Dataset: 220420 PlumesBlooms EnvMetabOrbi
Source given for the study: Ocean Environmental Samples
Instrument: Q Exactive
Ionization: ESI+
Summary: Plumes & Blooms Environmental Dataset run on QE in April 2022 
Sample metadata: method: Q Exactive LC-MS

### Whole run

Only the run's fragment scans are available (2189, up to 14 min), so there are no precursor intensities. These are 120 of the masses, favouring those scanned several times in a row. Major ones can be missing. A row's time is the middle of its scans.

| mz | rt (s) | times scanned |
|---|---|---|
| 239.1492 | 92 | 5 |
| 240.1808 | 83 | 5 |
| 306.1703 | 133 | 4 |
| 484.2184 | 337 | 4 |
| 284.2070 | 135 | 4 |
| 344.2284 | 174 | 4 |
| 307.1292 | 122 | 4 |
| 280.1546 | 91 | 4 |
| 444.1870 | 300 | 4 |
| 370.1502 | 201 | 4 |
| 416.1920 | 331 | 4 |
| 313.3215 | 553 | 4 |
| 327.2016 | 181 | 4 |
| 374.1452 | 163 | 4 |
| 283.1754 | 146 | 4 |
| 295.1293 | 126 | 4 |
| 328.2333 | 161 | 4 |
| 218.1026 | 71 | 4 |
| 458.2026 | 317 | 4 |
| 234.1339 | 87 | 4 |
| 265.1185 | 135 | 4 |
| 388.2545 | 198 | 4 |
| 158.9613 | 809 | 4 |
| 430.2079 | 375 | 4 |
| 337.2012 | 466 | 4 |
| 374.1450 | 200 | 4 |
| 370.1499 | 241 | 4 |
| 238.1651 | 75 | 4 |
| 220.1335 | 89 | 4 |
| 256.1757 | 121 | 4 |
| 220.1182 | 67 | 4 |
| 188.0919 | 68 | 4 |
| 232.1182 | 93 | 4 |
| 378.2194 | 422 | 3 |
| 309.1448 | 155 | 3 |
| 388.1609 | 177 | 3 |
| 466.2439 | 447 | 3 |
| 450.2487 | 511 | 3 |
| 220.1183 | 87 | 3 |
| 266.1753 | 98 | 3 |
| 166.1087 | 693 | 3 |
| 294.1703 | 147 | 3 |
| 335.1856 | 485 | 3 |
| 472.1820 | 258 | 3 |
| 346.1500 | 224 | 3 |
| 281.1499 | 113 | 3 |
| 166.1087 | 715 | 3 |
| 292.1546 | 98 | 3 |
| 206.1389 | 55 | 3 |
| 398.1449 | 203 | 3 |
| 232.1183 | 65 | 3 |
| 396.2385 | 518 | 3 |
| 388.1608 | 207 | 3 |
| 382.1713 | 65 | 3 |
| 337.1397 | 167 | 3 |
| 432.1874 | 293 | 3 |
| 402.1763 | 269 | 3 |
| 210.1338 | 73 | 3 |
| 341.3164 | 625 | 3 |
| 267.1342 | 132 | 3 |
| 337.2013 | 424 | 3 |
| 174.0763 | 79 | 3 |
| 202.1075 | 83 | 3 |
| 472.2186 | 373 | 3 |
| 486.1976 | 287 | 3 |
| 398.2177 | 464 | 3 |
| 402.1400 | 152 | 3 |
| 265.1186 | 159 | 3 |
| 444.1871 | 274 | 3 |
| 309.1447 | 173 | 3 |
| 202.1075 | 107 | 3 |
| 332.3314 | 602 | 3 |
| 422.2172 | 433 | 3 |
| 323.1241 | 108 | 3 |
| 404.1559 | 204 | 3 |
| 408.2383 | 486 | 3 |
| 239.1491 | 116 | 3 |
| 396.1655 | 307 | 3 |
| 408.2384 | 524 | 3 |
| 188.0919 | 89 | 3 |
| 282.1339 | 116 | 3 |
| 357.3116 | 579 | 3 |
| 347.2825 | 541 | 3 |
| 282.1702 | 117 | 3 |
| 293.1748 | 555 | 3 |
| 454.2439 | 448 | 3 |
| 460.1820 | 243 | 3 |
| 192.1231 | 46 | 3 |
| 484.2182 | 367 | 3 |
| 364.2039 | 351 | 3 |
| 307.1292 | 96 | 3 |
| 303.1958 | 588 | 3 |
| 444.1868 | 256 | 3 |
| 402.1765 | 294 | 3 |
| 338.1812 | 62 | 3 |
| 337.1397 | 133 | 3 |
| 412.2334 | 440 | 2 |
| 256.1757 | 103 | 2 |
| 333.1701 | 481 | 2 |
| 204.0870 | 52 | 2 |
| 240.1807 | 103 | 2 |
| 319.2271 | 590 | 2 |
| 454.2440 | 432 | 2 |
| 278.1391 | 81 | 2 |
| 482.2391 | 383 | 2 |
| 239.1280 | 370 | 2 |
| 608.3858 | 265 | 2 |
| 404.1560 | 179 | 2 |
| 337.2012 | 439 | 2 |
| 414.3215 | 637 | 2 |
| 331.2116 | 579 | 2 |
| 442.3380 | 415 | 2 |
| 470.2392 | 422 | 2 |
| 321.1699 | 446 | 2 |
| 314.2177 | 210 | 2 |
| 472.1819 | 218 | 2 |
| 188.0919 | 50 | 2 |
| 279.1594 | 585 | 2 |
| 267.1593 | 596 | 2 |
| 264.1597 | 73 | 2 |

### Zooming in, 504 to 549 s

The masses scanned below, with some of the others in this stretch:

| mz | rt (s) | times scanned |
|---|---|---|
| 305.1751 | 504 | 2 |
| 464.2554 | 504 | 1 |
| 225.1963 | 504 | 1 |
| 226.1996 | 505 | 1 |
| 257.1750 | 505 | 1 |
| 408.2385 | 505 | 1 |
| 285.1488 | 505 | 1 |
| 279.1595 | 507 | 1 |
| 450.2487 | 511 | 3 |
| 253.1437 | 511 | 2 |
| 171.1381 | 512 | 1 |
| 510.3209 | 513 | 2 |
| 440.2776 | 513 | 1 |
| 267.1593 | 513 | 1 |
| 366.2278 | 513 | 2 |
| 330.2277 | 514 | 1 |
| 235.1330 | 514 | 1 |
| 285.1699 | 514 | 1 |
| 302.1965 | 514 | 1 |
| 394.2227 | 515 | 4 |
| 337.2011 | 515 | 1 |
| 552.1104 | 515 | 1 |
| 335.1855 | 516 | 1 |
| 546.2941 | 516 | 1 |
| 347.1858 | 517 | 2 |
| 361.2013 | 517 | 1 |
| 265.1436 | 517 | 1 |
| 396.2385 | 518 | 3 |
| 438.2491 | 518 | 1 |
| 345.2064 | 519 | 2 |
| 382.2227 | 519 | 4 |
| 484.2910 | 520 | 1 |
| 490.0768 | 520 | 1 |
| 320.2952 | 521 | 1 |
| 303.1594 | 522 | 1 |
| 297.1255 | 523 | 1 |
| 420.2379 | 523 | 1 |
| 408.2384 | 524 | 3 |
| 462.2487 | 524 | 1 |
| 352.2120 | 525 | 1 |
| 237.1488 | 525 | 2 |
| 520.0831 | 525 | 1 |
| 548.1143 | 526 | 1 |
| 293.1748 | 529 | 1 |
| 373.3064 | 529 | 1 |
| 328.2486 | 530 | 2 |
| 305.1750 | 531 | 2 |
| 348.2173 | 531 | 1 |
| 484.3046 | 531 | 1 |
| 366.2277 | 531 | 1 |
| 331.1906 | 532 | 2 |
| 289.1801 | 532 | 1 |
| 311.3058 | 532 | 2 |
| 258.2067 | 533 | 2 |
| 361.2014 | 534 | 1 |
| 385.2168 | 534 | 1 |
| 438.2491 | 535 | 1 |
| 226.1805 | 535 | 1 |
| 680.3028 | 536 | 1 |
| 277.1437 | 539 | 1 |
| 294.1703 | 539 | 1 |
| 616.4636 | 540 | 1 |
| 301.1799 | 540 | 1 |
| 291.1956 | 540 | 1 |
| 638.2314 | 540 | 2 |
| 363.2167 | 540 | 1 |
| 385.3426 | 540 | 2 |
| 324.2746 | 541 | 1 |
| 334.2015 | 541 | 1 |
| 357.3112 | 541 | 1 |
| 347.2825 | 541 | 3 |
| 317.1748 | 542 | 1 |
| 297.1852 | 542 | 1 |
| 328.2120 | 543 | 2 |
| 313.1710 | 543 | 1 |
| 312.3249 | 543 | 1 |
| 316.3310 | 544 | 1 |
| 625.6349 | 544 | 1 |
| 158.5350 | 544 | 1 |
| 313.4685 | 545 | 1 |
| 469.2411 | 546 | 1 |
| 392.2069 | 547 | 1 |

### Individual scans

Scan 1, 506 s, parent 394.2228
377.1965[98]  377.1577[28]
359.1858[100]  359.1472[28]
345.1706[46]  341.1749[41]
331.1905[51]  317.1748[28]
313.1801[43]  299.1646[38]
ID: Composition C21H32NO6+; not identified further. (p = 1.00).
Fragment ions: m/z 377.1965 C21H29O6+ (NH3 lost); m/z 359.1858 C21H27O5+ (H2O + NH3 lost); m/z 345.1706 C20H25O5+; m/z 341.1749 C21H25O4+ (2 H2O + NH3 lost); m/z 331.1905 C20H27O4+ (CH5NO2 lost); m/z 317.1748 C19H25O4+ (C2H7NO2 lost); m/z 313.1801 C20H25O3+; m/z 299.1646 C19H23O3+

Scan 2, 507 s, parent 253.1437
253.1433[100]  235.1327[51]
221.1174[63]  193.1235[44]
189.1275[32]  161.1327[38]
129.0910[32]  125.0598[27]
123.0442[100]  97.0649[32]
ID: C14H21O4+; most likely C14H20O4 as [M+H]+. No structure assigned. (p = 0.78).
Fragment ions: m/z 253.1433 C14H21O4+ (precursor); m/z 235.1327 C14H19O3+ (H2O lost); m/z 221.1174 C13H17O3+ (CH4O lost); m/z 193.1235 C12H17O2+ (C2H4O2 lost); m/z 189.1275 C13H17O+ (CH2O2 + H2O lost); m/z 161.1327 C12H17+ (C2H4O4 lost); m/z 129.0910 C7H13O2+ (C7H8O2 lost); m/z 125.0598 C7H9O2+ (C7H12O2 lost); m/z 123.0442 C7H7O2+ (C7H14O2 lost); m/z 97.0649 C6H9O+ (C8H12O3 lost)

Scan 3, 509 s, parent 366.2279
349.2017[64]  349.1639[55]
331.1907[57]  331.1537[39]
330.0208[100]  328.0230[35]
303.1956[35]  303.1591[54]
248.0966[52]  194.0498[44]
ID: C20H32NO5+; most likely C20H28O5 as [M+NH4]+. No structure assigned.

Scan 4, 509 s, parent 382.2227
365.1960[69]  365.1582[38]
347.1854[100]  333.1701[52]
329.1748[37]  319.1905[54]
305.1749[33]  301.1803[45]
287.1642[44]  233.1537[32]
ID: C20H32NO6+; most likely C20H28O6 as [M+NH4]+. No structure assigned. (p = 0.97).
Fragment ions: m/z 365.1960 C20H29O6+ (NH3 lost); m/z 347.1854 C20H27O5+ (H2O + NH3 lost); m/z 333.1701 C19H25O5+; m/z 329.1748 C20H25O4+ (2 H2O + NH3 lost); m/z 319.1905 C19H27O4+ (CH5NO2 lost); m/z 305.1749 C18H25O4+ (C2H7NO2 lost); m/z 301.1803 C19H25O3+; m/z 287.1642 C18H23O3+; m/z 233.1537 C15H21O2+ (C5H11NO4 lost)

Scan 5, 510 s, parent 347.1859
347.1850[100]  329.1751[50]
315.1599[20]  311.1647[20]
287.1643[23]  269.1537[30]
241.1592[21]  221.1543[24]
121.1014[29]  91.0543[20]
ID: Composition C20H27O5+; not identified further. (p = 1.00).
Fragment ions: m/z 347.1850 C20H27O5+ (precursor); m/z 329.1751 C20H25O4+ (H2O lost); m/z 315.1599 C19H23O4+ (CH4O lost); m/z 311.1647 C20H23O3+ (2 H2O lost); m/z 287.1643 C18H23O3+ (C2H4O2 lost); m/z 269.1537 C18H21O2+ (C2H6O3 lost); m/z 241.1592 C17H21O+ (C3H6O4 lost); m/z 221.1543 C14H21O2+ (C6H6O3 lost); m/z 121.1014 C9H13+; m/z 91.0543 C7H7+

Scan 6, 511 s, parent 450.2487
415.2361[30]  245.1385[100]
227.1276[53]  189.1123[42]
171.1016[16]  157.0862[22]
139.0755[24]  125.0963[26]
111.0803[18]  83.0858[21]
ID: Ion formula probably C24H36NO7+. (p = 0.82).
Fragment ions: m/z 415.2361 C24H33NO5+•; m/z 245.1385 C12H21O5+; m/z 227.1276 C12H19O4+; m/z 189.1123 C9H17O4+; m/z 171.1016 C9H15O3+; m/z 157.0862 C8H13O3+; m/z 139.0755 C8H11O2+; m/z 125.0963 C8H13O+; m/z 111.0803 C7H11O+; m/z 83.0858 C6H11+

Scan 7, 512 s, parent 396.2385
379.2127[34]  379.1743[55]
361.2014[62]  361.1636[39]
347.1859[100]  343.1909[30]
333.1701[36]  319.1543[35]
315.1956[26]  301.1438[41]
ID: C21H34NO6+; most likely C21H30O6 as [M+NH4]+. No structure assigned. (p = 0.96).
Fragment ions: m/z 379.2127 C21H31O6+ (NH3 lost); m/z 361.2014 C21H29O5+ (H2O + NH3 lost); m/z 347.1859 C20H27O5+; m/z 343.1909 C21H27O4+ (2 H2O + NH3 lost); m/z 333.1701 C19H25O5+; m/z 319.1543 C18H23O5+; m/z 315.1956 C20H27O3+; m/z 301.1438 C18H21O4+

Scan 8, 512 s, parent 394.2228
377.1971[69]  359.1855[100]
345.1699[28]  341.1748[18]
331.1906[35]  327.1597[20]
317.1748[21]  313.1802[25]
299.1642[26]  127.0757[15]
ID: C21H32NO6+; most likely C21H28O6 as [M+NH4]+. No structure assigned. (p = 0.96).
Fragment ions: m/z 377.1971 C21H29O6+ (NH3 lost); m/z 359.1855 C21H27O5+ (H2O + NH3 lost); m/z 345.1699 C20H25O5+; m/z 341.1748 C21H25O4+ (2 H2O + NH3 lost); m/z 331.1906 C20H27O4+ (CH5NO2 lost); m/z 327.1597 C20H23O4+; m/z 317.1748 C19H25O4+ (C2H7NO2 lost); m/z 313.1802 C20H25O3+; m/z 299.1642 C19H23O3+; m/z 127.0757 C7H11O2+

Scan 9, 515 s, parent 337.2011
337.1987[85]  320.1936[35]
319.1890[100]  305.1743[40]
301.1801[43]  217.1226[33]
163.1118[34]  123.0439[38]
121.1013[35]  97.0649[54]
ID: Precursor loses CH4O to 305.1743, 2 H2O to 301.1801. By mass alone: 163.1118 C11H15O+, 123.0439 C7H7O2+, 121.1013 C9H13+, 97.0649 C6H9O+. Formula: undetermined. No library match.

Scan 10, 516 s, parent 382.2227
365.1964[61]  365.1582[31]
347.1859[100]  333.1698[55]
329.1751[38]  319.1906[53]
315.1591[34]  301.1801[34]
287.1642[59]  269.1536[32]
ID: C20H32NO6+; most likely C20H28O6 as [M+NH4]+. No structure assigned. (p = 0.98).
Fragment ions: m/z 365.1964 C20H29O6+ (NH3 lost); m/z 347.1859 C20H27O5+ (H2O + NH3 lost); m/z 333.1698 C19H25O5+; m/z 329.1751 C20H25O4+ (2 H2O + NH3 lost); m/z 319.1906 C19H27O4+ (CH5NO2 lost); m/z 315.1591 C19H23O4+; m/z 301.1801 C19H25O3+; m/z 287.1642 C18H23O3+; m/z 269.1536 C18H21O2+

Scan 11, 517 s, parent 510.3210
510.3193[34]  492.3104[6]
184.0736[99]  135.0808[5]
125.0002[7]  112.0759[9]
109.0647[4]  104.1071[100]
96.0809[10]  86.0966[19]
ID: A weak lead: LPC 16:1;O, C24H48NO8P, [M+H]+. (p = 0.91).
Fragment ions: m/z 510.3193 C24H49NO8P+ (precursor); m/z 492.3104 C24H47NO7P+ (H2O lost); m/z 184.0736 C5H15NO4P+; m/z 135.0808 C9H11O+; m/z 125.0002 C2H6O4P+; m/z 112.0759 C6H10NO+; m/z 104.1071 C5H14NO+; m/z 96.0809 C6H10N+; m/z 86.0966 C5H12N+

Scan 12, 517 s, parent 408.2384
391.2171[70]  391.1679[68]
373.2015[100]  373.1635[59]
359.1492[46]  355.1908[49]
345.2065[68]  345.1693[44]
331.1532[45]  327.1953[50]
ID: C22H34NO6+; most likely C22H30O6 as [M+NH4]+. No structure assigned. (p = 0.93).
Fragment ions: m/z 373.2015 C22H29O5+ (H2O + NH3 lost); m/z 355.1908 C22H27O4+ (2 H2O + NH3 lost); m/z 345.2065 C21H29O4+ (CH5NO2 lost); m/z 345.1693 C20H25O5+; m/z 327.1953 C21H27O3+

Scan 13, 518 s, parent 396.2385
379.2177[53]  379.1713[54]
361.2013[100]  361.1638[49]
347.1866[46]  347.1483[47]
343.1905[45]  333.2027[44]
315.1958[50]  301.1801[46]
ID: C21H34NO6+; most likely C21H30O6 as [M+NH4]+. No structure assigned. (p = 0.94).
Fragment ions: m/z 361.2013 C21H29O5+ (H2O + NH3 lost); m/z 347.1866 C20H27O5+; m/z 343.1905 C21H27O4+ (2 H2O + NH3 lost); m/z 315.1958 C20H27O3+; m/z 301.1801 C19H25O3+

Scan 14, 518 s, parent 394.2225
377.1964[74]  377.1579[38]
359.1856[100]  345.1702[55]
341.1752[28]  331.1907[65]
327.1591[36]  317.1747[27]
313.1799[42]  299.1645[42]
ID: C21H32NO6+; most likely C21H28O6 as [M+NH4]+. No structure assigned. (p = 0.97).
Fragment ions: m/z 377.1964 C21H29O6+ (NH3 lost); m/z 359.1856 C21H27O5+ (H2O + NH3 lost); m/z 345.1702 C20H25O5+; m/z 341.1752 C21H25O4+ (2 H2O + NH3 lost); m/z 331.1907 C20H27O4+ (CH5NO2 lost); m/z 327.1591 C20H23O4+; m/z 317.1747 C19H25O4+ (C2H7NO2 lost); m/z 313.1799 C20H25O3+; m/z 299.1645 C19H23O3+

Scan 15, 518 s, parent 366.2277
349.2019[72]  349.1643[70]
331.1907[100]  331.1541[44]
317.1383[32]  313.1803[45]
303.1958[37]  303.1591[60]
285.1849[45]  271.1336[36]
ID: C20H32NO5+; most likely C20H28O5 as [M+NH4]+. No structure assigned. (p = 0.96).
Fragment ions: m/z 349.2019 C20H29O5+ (NH3 lost); m/z 331.1907 C20H27O4+ (H2O + NH3 lost); m/z 313.1803 C20H25O3+ (2 H2O + NH3 lost); m/z 303.1958 C19H27O3+ (CH5NO2 lost); m/z 303.1591 C18H23O4+; m/z 285.1849 C19H25O2+; m/z 271.1336 C17H19O3+

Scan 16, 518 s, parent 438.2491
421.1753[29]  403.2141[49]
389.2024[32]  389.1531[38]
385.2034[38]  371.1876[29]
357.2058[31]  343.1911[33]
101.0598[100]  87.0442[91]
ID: C23H36NO7+; most likely C23H32O7 as [M+NH4]+. No structure assigned. (p = 0.95).
Fragment ions: m/z 357.2058 C22H29O4+; m/z 343.1911 C21H27O4+; m/z 101.0598 C5H9O2+; m/z 87.0442 C4H7O2+

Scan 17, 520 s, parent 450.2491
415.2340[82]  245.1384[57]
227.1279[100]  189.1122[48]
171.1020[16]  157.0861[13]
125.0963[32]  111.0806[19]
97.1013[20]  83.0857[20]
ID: C24H36NO7+; most likely C24H32O7 as [M+NH4]+. No structure assigned. (p = 0.81).
Fragment ions: m/z 245.1384 C12H21O5+; m/z 227.1279 C12H19O4+; m/z 189.1122 C9H17O4+; m/z 171.1020 C9H15O3+; m/z 157.0861 C8H13O3+; m/z 125.0963 C8H13O+; m/z 111.0806 C7H11O+; m/z 97.1013 C7H13+; m/z 83.0857 C6H11+

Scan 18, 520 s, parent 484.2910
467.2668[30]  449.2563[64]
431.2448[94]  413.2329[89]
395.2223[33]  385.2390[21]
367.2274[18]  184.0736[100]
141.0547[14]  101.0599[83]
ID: Formula candidates: C25H42NO8+ 0.89. Under C25H42NO8+: assigned ions: 431.2448 C25H35O6+, 413.2329 C25H33O5+, 395.2223 C25H31O4+, 385.2390 C24H33O4+, 367.2274 C24H31O3+, 141.0547 C7H9O3+, 101.0599 C5H9O2+. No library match.

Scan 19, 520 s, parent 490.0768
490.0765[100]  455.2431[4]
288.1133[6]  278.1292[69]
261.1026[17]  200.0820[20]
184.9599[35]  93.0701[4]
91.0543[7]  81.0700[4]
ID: C25H21BrN3O3+; most likely C25H20BrN3O3 as [M+H]+. No structure assigned. (p = 0.96).
Ranked candidates for C25H20BrN3O3 [M+H]+: 0.10 O=C(Cc1ccc(O)c(Br)c1)Nc1ncc(-c2ccc(O)cc2)nc1Cc1ccccc1 (in silico); 0.90 something else
Fragment ions: m/z 490.0765 C25H21BrN3O3+ (precursor); m/z 288.1133 C18H14N3O+; m/z 278.1292 C17H16N3O+; m/z 261.1026 C17H13N2O+; m/z 200.0820 C11H10N3O+; m/z 184.9599 C7H6BrO+; m/z 93.0701 C7H9+; m/z 91.0543 C7H7+; m/z 81.0700 C6H9+

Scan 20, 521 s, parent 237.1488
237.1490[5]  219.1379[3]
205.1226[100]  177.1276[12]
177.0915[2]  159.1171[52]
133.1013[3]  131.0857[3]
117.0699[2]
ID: Composition C14H21O3+; not identified further. (p = 1.00).
Fragment ions: m/z 237.1490 C14H21O3+ (precursor); m/z 205.1226 C13H17O2+ (CH4O lost); m/z 177.1276 C12H17O+ (C2H4O2 lost); m/z 159.1171 C12H15+ (C2H6O3 lost)

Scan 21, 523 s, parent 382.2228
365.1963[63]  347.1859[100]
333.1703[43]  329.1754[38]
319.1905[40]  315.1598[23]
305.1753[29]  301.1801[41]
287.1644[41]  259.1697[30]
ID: C20H32NO6+; most likely C20H28O6 as [M+NH4]+. No structure assigned. (p = 0.98).
Fragment ions: m/z 365.1963 C20H29O6+ (NH3 lost); m/z 347.1859 C20H27O5+ (H2O + NH3 lost); m/z 333.1703 C19H25O5+; m/z 329.1754 C20H25O4+ (2 H2O + NH3 lost); m/z 319.1905 C19H27O4+ (CH5NO2 lost); m/z 315.1598 C19H23O4+; m/z 305.1753 C18H25O4+ (C2H7NO2 lost); m/z 301.1801 C19H25O3+; m/z 287.1644 C18H23O3+; m/z 259.1697 C17H23O2+ (C3H9NO4 lost)

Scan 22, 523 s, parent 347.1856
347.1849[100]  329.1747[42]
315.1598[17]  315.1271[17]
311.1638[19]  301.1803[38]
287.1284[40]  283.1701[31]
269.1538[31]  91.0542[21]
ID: Composition C20H27O5+; not identified further. (p = 0.99).
Fragment ions: m/z 347.1849 C20H27O5+ (precursor); m/z 329.1747 C20H25O4+ (H2O lost); m/z 315.1598 C19H23O4+ (CH4O lost); m/z 311.1638 C20H23O3+ (2 H2O lost); m/z 301.1803 C19H25O3+ (CH2O2 lost); m/z 287.1284 C17H19O4+ (C3H8O lost); m/z 283.1701 C19H23O2+ (CH2O2 + H2O lost); m/z 269.1538 C18H21O2+ (C2H6O3 lost); m/z 91.0542 C7H7+

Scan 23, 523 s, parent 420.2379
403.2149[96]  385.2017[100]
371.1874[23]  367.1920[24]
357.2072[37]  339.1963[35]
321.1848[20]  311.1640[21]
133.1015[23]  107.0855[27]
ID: C23H34NO6+; most likely C23H30O6 as [M+NH4]+. No structure assigned. (p = 0.92).
Fragment ions: m/z 385.2017 C23H29O5+ (H2O + NH3 lost); m/z 367.1920 C23H27O4+ (2 H2O + NH3 lost); m/z 357.2072 C22H29O4+ (CH5NO2 lost); m/z 339.1963 C22H27O3+; m/z 321.1848 C22H25O2+; m/z 311.1640 C20H23O3+; m/z 133.1015 C10H13+; m/z 107.0855 C8H11+

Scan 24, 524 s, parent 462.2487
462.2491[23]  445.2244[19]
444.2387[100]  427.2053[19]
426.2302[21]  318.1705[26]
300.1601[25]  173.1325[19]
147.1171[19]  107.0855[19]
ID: Composition C25H36NO7+; not identified further. (p = 0.99).
Fragment ions: m/z 462.2491 C25H36NO7+ (precursor); m/z 444.2387 C25H34NO6+ (H2O lost); m/z 318.1705 C18H24NO4+ (C7H12O3 lost); m/z 300.1601 C18H22NO3+ (C7H14O4 lost); m/z 173.1325 C13H17+; m/z 147.1171 C11H15+; m/z 107.0855 C8H11+

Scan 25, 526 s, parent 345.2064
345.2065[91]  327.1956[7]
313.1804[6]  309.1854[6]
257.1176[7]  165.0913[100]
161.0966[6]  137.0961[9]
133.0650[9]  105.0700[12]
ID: Composition C21H29O4+; not identified further. (p = 1.00).
Fragment ions: m/z 345.2065 C21H29O4+ (precursor); m/z 327.1956 C21H27O3+ (H2O lost); m/z 313.1804 C20H25O3+ (CH4O lost); m/z 309.1854 C21H25O2+ (2 H2O lost); m/z 257.1176 C16H17O3+ (C5H12O lost); m/z 165.0913 C10H13O2+ (C11H16O2 lost); m/z 161.0966 C11H13O+ (C10H16O3 lost); m/z 137.0961 C9H13O+; m/z 133.0650 C9H9O+; m/z 105.0700 C8H9+

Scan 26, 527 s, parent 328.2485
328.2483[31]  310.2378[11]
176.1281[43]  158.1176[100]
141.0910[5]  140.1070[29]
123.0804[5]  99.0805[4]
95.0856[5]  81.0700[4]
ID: C18H33NO4, [M+H]+, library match (level 2). SMILES CC(C)CC1NC(=O)CCCCCCCC(C)OC(=O)CC1O No standard was run, so an isomer is possible.
Fragment ions: m/z 328.2483 C18H34NO4+ (precursor); m/z 310.2378 C18H32NO3+ (H2O lost); m/z 176.1281 C8H18NO3+ (C10H16O lost); m/z 158.1176 C8H16NO2+ (C10H18O2 lost); m/z 140.1070 C8H14NO+ (C10H20O3 lost); m/z 123.0804 C8H11O+

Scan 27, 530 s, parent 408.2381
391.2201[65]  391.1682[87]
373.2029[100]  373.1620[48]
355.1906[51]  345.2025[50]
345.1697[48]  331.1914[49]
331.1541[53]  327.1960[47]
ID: C22H34NO6+; most likely C22H30O6 as [M+NH4]+. No structure assigned. (p = 0.93).
Fragment ions: m/z 355.1906 C22H27O4+ (2 H2O + NH3 lost); m/z 345.1697 C20H25O5+; m/z 331.1914 C20H27O4+ (C2H7NO2 lost); m/z 331.1541 C19H23O5+; m/z 327.1960 C21H27O3+

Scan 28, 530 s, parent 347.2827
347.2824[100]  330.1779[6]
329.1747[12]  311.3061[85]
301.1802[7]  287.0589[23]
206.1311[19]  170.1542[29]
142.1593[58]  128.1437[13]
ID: Precursor loses HCl to 311.3061. By mass alone: 170.1542 C10H20NO+, 142.1593 C9H20N+, 128.1437 C8H18N+. Formula candidates: C19H40ClN2O+ 0.11. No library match.

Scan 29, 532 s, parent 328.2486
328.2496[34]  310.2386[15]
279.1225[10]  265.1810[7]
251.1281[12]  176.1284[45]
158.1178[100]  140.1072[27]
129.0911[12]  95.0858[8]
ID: Composition C18H34NO4+; not identified further. (p = 1.00).
Fragment ions: m/z 328.2496 C18H34NO4+ (precursor); m/z 310.2386 C18H32NO3+ (H2O lost); m/z 265.1810 C16H25O3+; m/z 176.1284 C8H18NO3+ (C10H16O lost); m/z 158.1178 C8H16NO2+ (C10H18O2 lost); m/z 140.1072 C8H14NO+ (C10H20O3 lost); m/z 129.0911 C7H13O2+ (C11H21NO2 lost); m/z 95.0858 C7H11+

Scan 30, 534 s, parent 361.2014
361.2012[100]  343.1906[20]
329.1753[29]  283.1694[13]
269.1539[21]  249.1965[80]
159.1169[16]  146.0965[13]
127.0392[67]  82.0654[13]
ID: Composition C21H29O5+; not identified further. (p = 1.00).
Fragment ions: m/z 361.2012 C21H29O5+ (precursor); m/z 343.1906 C21H27O4+ (H2O lost); m/z 329.1753 C20H25O4+ (CH4O lost); m/z 283.1694 C19H23O2+ (C2H6O3 lost); m/z 269.1539 C18H21O2+ (C3H8O3 lost); m/z 159.1169 C12H15+; m/z 127.0392 C6H7O3+

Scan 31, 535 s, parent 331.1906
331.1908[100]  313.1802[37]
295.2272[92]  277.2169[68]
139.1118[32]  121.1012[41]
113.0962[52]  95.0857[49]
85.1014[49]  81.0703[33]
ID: Composition C20H27O4+; not identified further. (p = 1.00).
Fragment ions: m/z 331.1908 C20H27O4+ (precursor); m/z 313.1802 C20H25O3+ (H2O lost); m/z 139.1118 C9H15O+ (C11H12O3 lost); m/z 121.1012 C9H13+; m/z 113.0962 C7H13O+; m/z 95.0857 C7H11+; m/z 85.1014 C6H13+; m/z 81.0703 C6H9+

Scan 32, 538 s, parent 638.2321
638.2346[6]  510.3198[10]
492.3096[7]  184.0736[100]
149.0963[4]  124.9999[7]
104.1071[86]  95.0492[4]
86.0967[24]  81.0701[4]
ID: By mass alone: 104.1071 C5H14NO+, 86.0967 C5H12N+. Commonly read as 104.1071 (choline), though other structures fit. Formula: undetermined. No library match.

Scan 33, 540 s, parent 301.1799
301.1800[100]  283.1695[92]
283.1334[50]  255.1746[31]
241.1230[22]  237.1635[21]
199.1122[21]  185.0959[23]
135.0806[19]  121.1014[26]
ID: Composition C19H25O3+; not identified further. (p = 0.99).
Fragment ions: m/z 301.1800 C19H25O3+ (precursor); m/z 283.1695 C19H23O2+ (H2O lost); m/z 255.1746 C18H23O+ (CH2O2 lost); m/z 241.1230 C16H17O2+ (C3H8O lost); m/z 237.1635 C18H21+ (CH2O2 + H2O lost); m/z 199.1122 C14H15O+ (C5H10O2 lost); m/z 185.0959 C13H13O+ (C6H12O2 lost); m/z 135.0806 C9H11O+ (C10H14O2 lost); m/z 121.1014 C9H13+ (C10H12O3 lost)

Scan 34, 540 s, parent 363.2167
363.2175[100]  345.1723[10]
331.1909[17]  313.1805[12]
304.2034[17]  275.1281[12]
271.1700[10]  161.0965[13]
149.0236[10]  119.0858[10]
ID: C21H31O5+; most likely C21H30O5 as [M+H]+. No structure assigned. (p = 0.83).
Ranked candidates for C21H30O5 [M+H]+: 0.08 COC1CC2C3(C)CCC(OC3=O)C2(C)C23CCC(C(C)C)(C=C12)OO3; 0.06 ludongnin G, COC1OCC2(C)CCCC3(COC(=O)C45CC(CCC43)C(C)C5=O)C12; 0.86 something else
Fragment ions: m/z 363.2175 C21H31O5+ (precursor); m/z 331.1909 C20H27O4+ (CH4O lost); m/z 313.1805 C20H25O3+; m/z 304.2034 C19H28O3+•; m/z 275.1281 C16H19O4+ (C5H12O lost); m/z 271.1700 C18H23O2+ (C3H8O3 lost); m/z 161.0965 C11H13O+; m/z 149.0236 C8H5O3+; m/z 119.0858 C9H11+

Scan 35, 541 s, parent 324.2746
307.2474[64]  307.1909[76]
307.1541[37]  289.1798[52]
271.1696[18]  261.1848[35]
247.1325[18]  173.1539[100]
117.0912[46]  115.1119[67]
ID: C16H38NO5+; most likely C16H34O5 as [M+NH4]+. No structure assigned. (p = 0.97).
Ranked candidates for C16H34O5 [M+NH4]+: 0.09 CCCCOCC(C)OCC(C)OCC(C)OCC(C)O; 0.08 3-[3-[3-(3-butoxypropoxy)propoxy]propoxy]propan-1-ol, CCCCOCCCOCCCOCCCOCCCO; 0.83 something else
Fragment ions: m/z 307.2474 C16H35O5+ (NH3 lost); m/z 173.1539 C10H21O2+; m/z 117.0912 C6H13O2+; m/z 115.1119 C7H15O+

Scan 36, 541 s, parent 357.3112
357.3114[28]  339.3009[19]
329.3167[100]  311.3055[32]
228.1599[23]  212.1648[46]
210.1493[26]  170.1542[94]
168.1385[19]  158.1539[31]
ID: C20H41N2O3+; most likely C20H40N2O3 as [M+H]+. No structure assigned. (p = 0.95).
Fragment ions: m/z 357.3114 C20H41N2O3+ (precursor); m/z 339.3009 C20H39N2O2+ (H2O lost); m/z 329.3167 C19H41N2O2+ (CO lost); m/z 311.3055 C19H39N2O+ (CH2O2 lost); m/z 228.1599 C12H22NO3+ (C8H19N lost); m/z 212.1648 C12H22NO2+ (C8H19NO lost); m/z 170.1542 C10H20NO+ (C10H21NO2 lost); m/z 168.1385 C10H18NO+ (C10H23NO2 lost); m/z 158.1539 C9H20NO+ (C11H21NO2 lost)

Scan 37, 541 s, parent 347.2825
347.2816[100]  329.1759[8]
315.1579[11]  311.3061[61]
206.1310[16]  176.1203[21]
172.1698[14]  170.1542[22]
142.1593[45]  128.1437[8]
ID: Precursor loses HCl to 311.3061. By mass alone: 172.1698 C10H22NO+, 170.1542 C10H20NO+, 142.1593 C9H20N+, 128.1437 C8H18N+. Formula: undetermined. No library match.

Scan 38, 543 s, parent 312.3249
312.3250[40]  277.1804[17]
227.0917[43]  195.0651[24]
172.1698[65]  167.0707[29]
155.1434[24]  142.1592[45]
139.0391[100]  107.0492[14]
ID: By mass alone: 172.1698 C10H22NO+, 155.1434 C10H19O+, 142.1592 C9H20N+, 107.0492 C7H7O+. Formula: undetermined. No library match.

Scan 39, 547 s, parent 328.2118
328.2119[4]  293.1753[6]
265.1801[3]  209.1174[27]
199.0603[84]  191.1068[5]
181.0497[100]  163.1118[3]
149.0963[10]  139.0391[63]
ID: C17H30NO5+; most likely C17H26O5 as [M+NH4]+. No structure assigned. (p = 0.87).
Fragment ions: m/z 328.2119 C17H30NO5+ (precursor); m/z 293.1753 C17H25O4+ (H2O + NH3 lost); m/z 209.1174 C12H17O3+ (C5H13NO2 lost); m/z 199.0603 C9H11O5+ (C8H19N lost); m/z 149.0963 C10H13O+ (C7H17NO4 lost); m/z 139.0391 C7H7O3+ (C10H23NO2 lost)

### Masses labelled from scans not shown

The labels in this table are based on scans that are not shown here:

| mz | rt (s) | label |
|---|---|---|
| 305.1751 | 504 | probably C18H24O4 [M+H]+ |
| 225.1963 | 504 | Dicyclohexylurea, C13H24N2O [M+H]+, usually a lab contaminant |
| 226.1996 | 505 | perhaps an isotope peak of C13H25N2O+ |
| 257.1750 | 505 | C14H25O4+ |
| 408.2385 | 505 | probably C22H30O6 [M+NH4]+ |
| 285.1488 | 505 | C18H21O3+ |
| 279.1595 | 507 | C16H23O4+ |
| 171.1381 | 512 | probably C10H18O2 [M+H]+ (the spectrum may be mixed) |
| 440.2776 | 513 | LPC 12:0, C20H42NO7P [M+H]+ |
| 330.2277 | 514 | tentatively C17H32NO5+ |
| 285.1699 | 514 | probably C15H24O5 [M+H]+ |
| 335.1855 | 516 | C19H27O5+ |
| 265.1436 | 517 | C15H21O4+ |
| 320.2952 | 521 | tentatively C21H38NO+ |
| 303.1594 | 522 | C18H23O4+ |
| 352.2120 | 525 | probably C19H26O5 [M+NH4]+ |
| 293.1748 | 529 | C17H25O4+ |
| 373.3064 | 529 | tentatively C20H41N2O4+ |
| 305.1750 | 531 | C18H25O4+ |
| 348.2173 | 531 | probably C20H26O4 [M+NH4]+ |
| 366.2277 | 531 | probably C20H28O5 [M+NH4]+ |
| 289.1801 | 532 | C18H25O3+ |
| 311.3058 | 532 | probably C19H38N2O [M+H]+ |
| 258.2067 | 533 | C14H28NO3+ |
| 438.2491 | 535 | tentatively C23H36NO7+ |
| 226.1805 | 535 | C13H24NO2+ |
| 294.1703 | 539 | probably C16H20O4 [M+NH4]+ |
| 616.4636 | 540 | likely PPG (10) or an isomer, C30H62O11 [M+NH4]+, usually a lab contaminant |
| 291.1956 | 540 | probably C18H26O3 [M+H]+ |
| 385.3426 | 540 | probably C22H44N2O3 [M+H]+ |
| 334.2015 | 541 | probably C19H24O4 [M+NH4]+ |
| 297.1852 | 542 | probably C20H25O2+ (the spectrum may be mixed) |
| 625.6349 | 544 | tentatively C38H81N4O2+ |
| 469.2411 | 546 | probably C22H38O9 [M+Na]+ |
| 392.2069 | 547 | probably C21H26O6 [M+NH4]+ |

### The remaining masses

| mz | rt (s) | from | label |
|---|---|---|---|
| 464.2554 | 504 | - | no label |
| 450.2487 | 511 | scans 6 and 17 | probably C24H32O7 [M+NH4]+ |
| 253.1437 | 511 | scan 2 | probably C14H20O4 [M+H]+ |
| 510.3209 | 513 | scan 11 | tentatively LPC 16:1;O, C24H48NO8P [M+H]+ |
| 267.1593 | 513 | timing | probably [M+H-H2O]+ of the molecule that gives 285.1699 (C15H24O5) |
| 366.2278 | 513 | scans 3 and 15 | probably C20H28O5 [M+NH4]+ |
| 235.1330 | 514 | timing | probably [M+H-H2O]+ of the molecule that gives 253.1437 (C14H20O4) |
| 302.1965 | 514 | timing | probably [M+NH4]+ of the molecule that gives 285.1699 (C15H24O5) |
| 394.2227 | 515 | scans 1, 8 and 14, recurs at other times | probably C21H28O6 [M+NH4]+ (perhaps background, or a peak's tail) |
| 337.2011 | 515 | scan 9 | no label |
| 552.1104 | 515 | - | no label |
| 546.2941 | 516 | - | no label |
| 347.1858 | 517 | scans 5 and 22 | C20H27O5+ |
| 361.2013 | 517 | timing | probably [M+H-H2O]+ of the molecule that gives 396.2385 (C21H30O6) |
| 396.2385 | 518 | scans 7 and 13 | probably C21H30O6 [M+NH4]+ |
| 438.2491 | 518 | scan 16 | probably C23H32O7 [M+NH4]+ |
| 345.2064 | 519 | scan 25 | C21H29O4+ |
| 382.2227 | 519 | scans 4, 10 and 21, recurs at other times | probably C20H28O6 [M+NH4]+ (perhaps background, or a peak's tail) |
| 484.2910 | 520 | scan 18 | no label |
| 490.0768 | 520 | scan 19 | probably C25H20BrN3O3 [M+H]+ |
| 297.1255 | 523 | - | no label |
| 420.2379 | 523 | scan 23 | probably C23H30O6 [M+NH4]+ |
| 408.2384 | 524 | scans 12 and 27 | probably C22H30O6 [M+NH4]+ |
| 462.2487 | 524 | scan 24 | C25H36NO7+ |
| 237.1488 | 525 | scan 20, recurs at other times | C14H21O3+ (perhaps background, or a peak's tail) |
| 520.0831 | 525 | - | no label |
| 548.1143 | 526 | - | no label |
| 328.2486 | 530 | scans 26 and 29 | putatively CC(C)CC1NC(=O)CCCCCCCC(C)OC(=O)CC1O, C18H33NO4 [M+H]+ |
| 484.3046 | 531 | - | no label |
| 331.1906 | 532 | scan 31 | C20H27O4+ |
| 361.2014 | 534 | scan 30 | C21H29O5+ |
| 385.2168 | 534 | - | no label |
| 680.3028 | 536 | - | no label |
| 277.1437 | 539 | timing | probably [M+H]+ of the molecule that gives 294.1703 (C16H20O4) |
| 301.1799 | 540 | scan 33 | C19H25O3+ |
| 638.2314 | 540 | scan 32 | no label |
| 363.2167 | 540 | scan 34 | probably C21H30O5 [M+H]+ |
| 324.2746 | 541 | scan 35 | probably C16H34O5 [M+NH4]+ |
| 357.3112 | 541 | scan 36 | probably C20H40N2O3 [M+H]+ |
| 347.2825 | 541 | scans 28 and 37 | no label |
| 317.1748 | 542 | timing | probably [M+H]+ of the molecule that gives 334.2015 (C19H24O4) |
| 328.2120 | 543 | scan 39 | probably C17H26O5 [M+NH4]+ |
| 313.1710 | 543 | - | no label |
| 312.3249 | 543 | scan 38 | no label |
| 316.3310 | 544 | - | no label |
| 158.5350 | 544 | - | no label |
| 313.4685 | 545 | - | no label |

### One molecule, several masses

- At 511 s, 2 masses probably come from one molecule, C14H20O4: 253.1437 [M+H]+ and 235.1330 [M+H-H2O]+.
- At 514 s, 3 masses probably come from one molecule, C15H24O5: 285.1699 [M+H]+, 302.1965 [M+NH4]+ and 267.1593 [M+H-H2O]+.
- At 518 s, 2 masses probably come from one molecule, C21H30O6: 396.2385 [M+NH4]+ and 361.2013 [M+H-H2O]+.
- At 539 s, 2 masses probably come from one molecule, C16H20O4: 294.1703 [M+NH4]+ and 277.1437 [M+H]+.
- At 541 s, 2 masses probably come from one molecule, C19H24O4: 334.2015 [M+NH4]+ and 317.1748 [M+H]+.